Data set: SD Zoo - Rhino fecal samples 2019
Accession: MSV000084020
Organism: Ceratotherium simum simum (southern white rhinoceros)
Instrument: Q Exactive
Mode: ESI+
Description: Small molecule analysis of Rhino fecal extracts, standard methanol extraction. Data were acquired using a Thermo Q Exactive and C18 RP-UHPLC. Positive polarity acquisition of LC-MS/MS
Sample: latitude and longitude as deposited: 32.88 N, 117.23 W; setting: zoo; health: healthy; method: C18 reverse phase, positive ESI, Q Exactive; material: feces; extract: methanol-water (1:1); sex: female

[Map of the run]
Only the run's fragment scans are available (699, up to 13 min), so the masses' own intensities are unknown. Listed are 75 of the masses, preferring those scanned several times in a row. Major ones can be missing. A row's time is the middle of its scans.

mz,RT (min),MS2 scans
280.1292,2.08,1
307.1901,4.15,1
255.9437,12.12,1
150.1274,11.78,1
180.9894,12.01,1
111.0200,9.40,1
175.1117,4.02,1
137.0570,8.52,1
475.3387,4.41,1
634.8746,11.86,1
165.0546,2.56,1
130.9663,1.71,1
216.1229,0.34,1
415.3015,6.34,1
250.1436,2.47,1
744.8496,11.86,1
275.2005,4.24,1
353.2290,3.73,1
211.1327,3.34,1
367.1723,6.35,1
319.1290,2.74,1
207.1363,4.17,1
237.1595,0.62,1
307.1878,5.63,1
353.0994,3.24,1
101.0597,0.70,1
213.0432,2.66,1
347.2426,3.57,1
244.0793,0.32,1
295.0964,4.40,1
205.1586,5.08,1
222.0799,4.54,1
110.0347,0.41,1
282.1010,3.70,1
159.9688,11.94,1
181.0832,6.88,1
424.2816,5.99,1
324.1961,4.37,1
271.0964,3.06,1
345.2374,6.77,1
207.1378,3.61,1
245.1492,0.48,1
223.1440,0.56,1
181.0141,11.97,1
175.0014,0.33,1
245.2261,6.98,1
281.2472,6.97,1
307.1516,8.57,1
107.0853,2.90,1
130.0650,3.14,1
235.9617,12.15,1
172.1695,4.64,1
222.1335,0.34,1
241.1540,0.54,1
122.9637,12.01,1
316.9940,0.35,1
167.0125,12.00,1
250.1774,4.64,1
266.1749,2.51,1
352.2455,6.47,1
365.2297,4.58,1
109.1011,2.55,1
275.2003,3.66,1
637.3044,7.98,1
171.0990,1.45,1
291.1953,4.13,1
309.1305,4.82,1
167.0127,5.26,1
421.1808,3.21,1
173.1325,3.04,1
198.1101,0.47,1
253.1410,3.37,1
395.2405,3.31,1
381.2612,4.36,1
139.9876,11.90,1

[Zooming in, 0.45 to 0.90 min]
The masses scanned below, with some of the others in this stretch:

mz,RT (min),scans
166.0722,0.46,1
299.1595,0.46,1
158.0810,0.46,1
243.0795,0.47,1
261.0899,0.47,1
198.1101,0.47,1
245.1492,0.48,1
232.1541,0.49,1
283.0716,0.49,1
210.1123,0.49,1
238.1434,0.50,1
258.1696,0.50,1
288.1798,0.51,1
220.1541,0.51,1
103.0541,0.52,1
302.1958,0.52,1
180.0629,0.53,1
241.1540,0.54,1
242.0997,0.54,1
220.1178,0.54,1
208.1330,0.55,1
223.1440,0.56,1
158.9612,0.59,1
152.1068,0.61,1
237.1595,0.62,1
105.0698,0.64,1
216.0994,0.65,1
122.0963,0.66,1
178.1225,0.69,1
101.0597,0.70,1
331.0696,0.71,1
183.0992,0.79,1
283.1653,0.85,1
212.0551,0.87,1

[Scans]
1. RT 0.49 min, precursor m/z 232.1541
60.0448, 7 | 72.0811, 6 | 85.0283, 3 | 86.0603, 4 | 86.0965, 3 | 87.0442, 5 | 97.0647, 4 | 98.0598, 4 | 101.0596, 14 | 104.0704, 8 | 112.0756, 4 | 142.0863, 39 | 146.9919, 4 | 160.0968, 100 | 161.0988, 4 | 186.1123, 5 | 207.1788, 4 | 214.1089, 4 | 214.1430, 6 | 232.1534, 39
Ion formula C11H22NO4+; adduct and structure open.
Peaks:
- 60.0448 C2H6NO+
- 72.0811 C4H10N+
- 86.0603 C4H8NO+
- 87.0442 C4H7O2+
- 98.0598 C5H8NO+
- 101.0596 C5H9O2+
- 104.0704 C4H10NO2+
- 142.0863 C7H12NO2+
- 160.0968 C7H14NO3+
- 186.1123 C9H16NO3+
- 214.1430 C11H20NO3+
- 232.1534 precursor

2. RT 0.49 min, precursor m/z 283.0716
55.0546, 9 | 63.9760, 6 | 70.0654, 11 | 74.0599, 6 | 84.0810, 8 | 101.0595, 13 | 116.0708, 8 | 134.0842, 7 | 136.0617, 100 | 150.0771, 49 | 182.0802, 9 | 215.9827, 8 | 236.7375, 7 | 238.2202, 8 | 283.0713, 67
Ion formula C10H16N2NaO4S+; adduct and structure open. Another ion of the same compound would help confirm this.

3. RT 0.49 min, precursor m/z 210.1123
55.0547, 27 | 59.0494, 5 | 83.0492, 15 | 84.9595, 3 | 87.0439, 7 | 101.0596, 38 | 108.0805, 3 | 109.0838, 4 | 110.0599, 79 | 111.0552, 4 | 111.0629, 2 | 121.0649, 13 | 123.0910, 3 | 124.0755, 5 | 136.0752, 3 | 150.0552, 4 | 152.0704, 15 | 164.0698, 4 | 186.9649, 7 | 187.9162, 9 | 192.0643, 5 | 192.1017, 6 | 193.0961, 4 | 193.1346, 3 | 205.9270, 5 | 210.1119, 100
Ion formula C11H16NO3+; adduct and structure open.
Possible structures for C11H15NO3 [M+H]+ (probability):
- 5-(4-methyl-2-oxo-1-pyridinyl)pentanoic acid, Cc1ccn(CCCCC(=O)O)c(=O)c1, p=6%
- 5-(3-methyl-2-oxo-1-pyridinyl)pentanoic acid, Cc1cccn(CCCCC(=O)O)c1=O, p=4%
- none of these, p=90%
Peaks:
- 55.0547 C4H7+
- 59.0494 C3H7O+
- 83.0492 C5H7O+
- 87.0439 C4H7O2+
- 101.0596 C5H9O2+
- 110.0599 C6H8NO+
- 121.0649 C8H9O+
- 124.0755 C7H10NO+
- 150.0552 C8H8NO2+
- 152.0704 C8H10NO2+
- 164.0698 C9H10NO2+
- 192.1017 C11H14NO2+
- 210.1119 precursor

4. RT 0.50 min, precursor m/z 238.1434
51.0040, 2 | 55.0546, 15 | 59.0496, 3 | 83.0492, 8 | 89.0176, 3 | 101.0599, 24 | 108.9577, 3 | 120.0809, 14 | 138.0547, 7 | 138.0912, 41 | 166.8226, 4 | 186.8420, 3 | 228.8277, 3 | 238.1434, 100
Likely formula C13H19NO3 ([M+H]+, ion C13H20NO3+).
Possible structures for C13H19NO3 [M+H]+ (probability):
- 7-Angelylretronecine, CC=C(C)C(=O)OC1CCN2CC=C(CO)C12, p=38%
- CC=C(C)C(=O)OCC1=CCN2CCC(O)C12, p=7%
- CC=C(C)C(=O)OCC1=CCN2CC(O)CC12, p=6%
- CC=C(C)C(=O)OC1CC2C(CO)=CCN2C1, p=5%
- none of these, p=44%
Peaks:
- 55.0546 C4H7+
- 59.0496 C3H7O+
- 83.0492 C5H7O+
- 101.0599 C5H9O2+
- 120.0809 C8H10N+
- 138.0547 C7H8NO2+
- 138.0912 C8H12NO+
- 238.1434 precursor

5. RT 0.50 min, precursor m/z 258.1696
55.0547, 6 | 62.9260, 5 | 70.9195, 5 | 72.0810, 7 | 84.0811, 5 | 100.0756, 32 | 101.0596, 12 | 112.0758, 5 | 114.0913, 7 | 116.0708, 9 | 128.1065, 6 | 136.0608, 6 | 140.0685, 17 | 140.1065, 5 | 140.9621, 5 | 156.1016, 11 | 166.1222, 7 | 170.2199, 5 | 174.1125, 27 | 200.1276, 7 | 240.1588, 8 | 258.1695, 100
Ion formula C13H24NO4+; adduct and structure open.
Peaks:
- 55.0547 C4H7+
- 72.0810 C4H10N+
- 84.0811 C5H10N+
- 100.0756 C5H10NO+
- 101.0596 C5H9O2+
- 112.0758 C6H10NO+
- 114.0913 C6H12NO+
- 116.0708 C5H10NO2+
- 128.1065 C7H14NO+
- 136.0608 C4H10NO4+
- 140.1065 C8H14NO+
- 156.1016 C8H14NO2+
- 166.1222 C10H16NO+
- 174.1125 C8H16NO3+
- 200.1276 C10H18NO3+
- 240.1588 C13H22NO3+
- 258.1695 precursor

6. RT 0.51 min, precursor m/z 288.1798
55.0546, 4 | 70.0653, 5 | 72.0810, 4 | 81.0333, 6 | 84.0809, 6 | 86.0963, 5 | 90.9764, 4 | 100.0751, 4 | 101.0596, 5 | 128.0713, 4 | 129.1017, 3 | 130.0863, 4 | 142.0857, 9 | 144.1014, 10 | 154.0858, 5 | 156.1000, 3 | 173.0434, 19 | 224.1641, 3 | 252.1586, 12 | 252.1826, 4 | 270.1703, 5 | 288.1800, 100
Best ion formula, uncertain: C14H26NO5+. This scan alone may not settle the call.
Peaks:
- 55.0546 C4H7+
- 70.0653 C4H8N+
- 72.0810 C4H10N+
- 81.0333 C5H5O+
- 84.0809 C5H10N+
- 86.0963 C5H12N+
- 100.0751 C5H10NO+
- 101.0596 C5H9O2+
- 128.0713 C6H10NO2+
- 130.0863 C6H12NO2+
- 142.0857 C7H12NO2+
- 144.1014 C7H14NO2+
- 154.0858 C8H12NO2+
- 173.0434 C7H9O5+
- 224.1641 C13H22NO2+
- 252.1586 C14H22NO3+
- 270.1703 C14H24NO4+
- 288.1800 precursor

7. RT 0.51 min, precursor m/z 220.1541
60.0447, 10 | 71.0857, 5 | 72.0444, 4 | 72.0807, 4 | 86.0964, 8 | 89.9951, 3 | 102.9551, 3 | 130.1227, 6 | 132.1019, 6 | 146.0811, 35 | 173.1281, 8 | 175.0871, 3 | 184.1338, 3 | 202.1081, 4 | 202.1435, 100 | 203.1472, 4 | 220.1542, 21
Likely formula C10H21NO4 ([M+H]+, ion C10H22NO4+).
Peaks:
- 60.0447 C2H6NO+
- 71.0857 C5H11+
- 86.0964 C5H12N+
- 130.1227 C7H16NO+
- 132.1019 C6H14NO2+
- 146.0811 C6H12NO3+
- 202.1435 C10H20NO3+
- 220.1542 precursor

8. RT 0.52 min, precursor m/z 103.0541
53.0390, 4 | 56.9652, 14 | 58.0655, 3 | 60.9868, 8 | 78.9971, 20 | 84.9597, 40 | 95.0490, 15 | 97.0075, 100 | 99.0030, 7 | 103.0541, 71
Ion formula C8H7+; adduct and structure open. May be an in-source fragment. Much of the strong signal is not assigned to this ion.

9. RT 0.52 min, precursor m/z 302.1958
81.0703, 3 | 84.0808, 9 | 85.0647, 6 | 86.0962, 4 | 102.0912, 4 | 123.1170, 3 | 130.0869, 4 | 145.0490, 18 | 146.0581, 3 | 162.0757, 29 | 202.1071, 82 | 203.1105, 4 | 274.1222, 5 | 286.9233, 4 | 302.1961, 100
Likely CC1(C)CC(O)CC(C)(C)N1CCOC(=O)CCC(=O)O (C15H27NO5, [M+H]+).
Possible structures for C15H27NO5 [M+H]+ (probability):
- CC1(C)CC(O)CC(C)(C)N1CCOC(=O)CCC(=O)O, p=73%
- none of these, p=27%
Peaks:
- 84.0808 C5H10N+ tetrahydropyridinium (piperidine type)
- 85.0647 C5H9O+
- 86.0962 C5H12N+
- 102.0912 C5H12NO+
- 130.0869 C6H12NO2+
- 145.0490 C6H9O4+ from *CCOC(=O)CCC(=O)O
- 162.0757 C6H12NO4+
- 202.1071 C9H16NO4+
- 302.1961 precursor

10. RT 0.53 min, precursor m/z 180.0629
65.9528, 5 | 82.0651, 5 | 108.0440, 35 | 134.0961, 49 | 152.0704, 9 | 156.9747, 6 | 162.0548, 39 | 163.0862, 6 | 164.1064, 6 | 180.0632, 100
Ion formula C7H11NNaO3+; adduct and structure open. Another ion of the same compound would help confirm this.

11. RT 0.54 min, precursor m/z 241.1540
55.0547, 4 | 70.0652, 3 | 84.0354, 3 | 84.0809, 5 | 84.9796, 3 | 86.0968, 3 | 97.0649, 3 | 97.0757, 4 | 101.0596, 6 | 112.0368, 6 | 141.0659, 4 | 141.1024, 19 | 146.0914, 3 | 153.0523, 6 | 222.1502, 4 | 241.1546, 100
Best ion formula, uncertain: C12H21N2O3+. This scan alone may not settle the call.
Peaks:
- 55.0547 C4H7+
- 70.0652 C4H8N+
- 84.0809 C5H10N+
- 86.0968 C5H12N+
- 97.0649 C6H9O+
- 97.0757 C5H9N2+
- 101.0596 C5H9O2+
- 141.0659 C6H9N2O2+
- 141.1024 C7H13N2O+
- 241.1546 precursor

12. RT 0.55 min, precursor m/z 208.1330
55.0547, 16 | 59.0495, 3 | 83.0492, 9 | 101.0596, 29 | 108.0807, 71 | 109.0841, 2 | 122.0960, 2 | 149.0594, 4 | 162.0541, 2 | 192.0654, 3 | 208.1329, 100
Ion formula C12H18NO2+; adduct and structure open.
Peaks:
- 55.0547 C4H7+
- 59.0495 C3H7O+
- 83.0492 C5H7O+
- 101.0596 C5H9O2+
- 108.0807 C7H10N+
- 149.0594 C9H9O2+
- 208.1329 precursor

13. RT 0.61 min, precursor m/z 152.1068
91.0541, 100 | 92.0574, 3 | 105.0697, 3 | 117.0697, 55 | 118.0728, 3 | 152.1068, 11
Ion formula C9H14NO+; adduct and structure open. Class: Benzene and substituted derivatives.
Peaks:
- 91.0541 C7H7+
- 117.0697 C9H9+
- 152.1068 precursor

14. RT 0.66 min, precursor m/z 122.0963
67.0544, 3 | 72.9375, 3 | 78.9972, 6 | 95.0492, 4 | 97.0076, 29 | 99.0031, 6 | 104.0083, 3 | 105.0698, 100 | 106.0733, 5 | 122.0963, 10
Ion formula C8H12N+; adduct and structure open. Class: Benzene and substituted derivatives.
Peaks:
- 105.0698 C8H9+
- 122.0963 precursor

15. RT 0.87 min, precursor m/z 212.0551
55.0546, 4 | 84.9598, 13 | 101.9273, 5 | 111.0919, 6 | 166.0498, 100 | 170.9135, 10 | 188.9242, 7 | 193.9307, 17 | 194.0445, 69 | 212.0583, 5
Likely formula C9H9NO5 ([M+H]+, ion C9H10NO5+).
Possible structures for C9H9NO5 [M+H]+ (probability):
- DIMBOA, COc1ccc2c(c1)OC(O)C(=O)N2O, p=35%
- 4-(3,5-dihydroxy-2-pyridinyl)-4-oxobutanoic acid, O=C(O)CCC(=O)c1ncc(O)cc1O, p=4%
- O=C(O)CNc1cc(C(=O)O)ccc1O (in silico), p=3%
- none of these, p=58%
Peaks:
- 55.0546 C4H7+
- 166.0498 C8H8NO3+
- 194.0445 C9H8NO4+

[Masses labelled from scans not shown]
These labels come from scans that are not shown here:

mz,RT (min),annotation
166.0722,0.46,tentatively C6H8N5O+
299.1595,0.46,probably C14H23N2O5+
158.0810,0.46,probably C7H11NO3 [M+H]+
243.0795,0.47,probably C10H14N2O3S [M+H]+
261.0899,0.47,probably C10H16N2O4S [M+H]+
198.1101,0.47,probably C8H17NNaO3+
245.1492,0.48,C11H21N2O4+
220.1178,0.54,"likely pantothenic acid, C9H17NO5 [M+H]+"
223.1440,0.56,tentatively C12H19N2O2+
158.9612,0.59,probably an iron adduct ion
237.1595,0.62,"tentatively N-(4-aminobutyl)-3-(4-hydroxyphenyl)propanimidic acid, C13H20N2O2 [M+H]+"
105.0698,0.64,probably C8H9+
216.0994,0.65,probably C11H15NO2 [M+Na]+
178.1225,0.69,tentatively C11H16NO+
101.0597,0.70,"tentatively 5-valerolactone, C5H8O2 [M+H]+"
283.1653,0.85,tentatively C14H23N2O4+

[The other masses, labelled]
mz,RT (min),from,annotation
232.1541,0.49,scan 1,C11H22NO4+
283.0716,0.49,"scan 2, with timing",probably [M+Na]+ of the molecule that gives 261.0899 (C10H16N2O4S)
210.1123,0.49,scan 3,C11H16NO3+
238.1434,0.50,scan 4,probably C13H19NO3 [M+H]+
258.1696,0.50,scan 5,C13H24NO4+
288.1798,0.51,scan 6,tentatively C14H26NO5+
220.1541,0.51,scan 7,probably C10H21NO4 [M+H]+
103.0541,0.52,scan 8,probably C8H7+ (the spectrum may be mixed)
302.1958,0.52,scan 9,"likely CC1(C)CC(O)CC(C)(C)N1CCOC(=O)CCC(=O)O, C15H27NO5 [M+H]+, usually a lab contaminant"
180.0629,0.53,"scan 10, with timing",probably [M+Na]+ of the molecule that gives 158.0810 (C7H11NO3)
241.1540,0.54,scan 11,tentatively C12H21N2O3+
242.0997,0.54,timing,probably [M+Na]+ of the molecule that gives 220.1178 (likely pantothenic acid)
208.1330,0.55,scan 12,C12H18NO2+
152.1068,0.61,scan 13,C9H14NO+
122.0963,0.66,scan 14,C8H12N+
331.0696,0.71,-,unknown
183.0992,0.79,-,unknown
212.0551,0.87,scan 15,probably C9H9NO5 [M+H]+

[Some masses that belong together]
- At 0.46 min, 2 masses probably come from one molecule, C7H11NO3: 158.0810 [M+H]+ and 180.0629 [M+Na]+.
- At 0.47 min, 2 masses probably come from one molecule, C10H16N2O4S: 261.0899 [M+H]+ and 283.0716 [M+Na]+.
- At 0.54 min, 2 masses probably come from one molecule, likely pantothenic acid (C9H17NO5): 220.1178 [M+H]+ and 242.0997 [M+Na]+.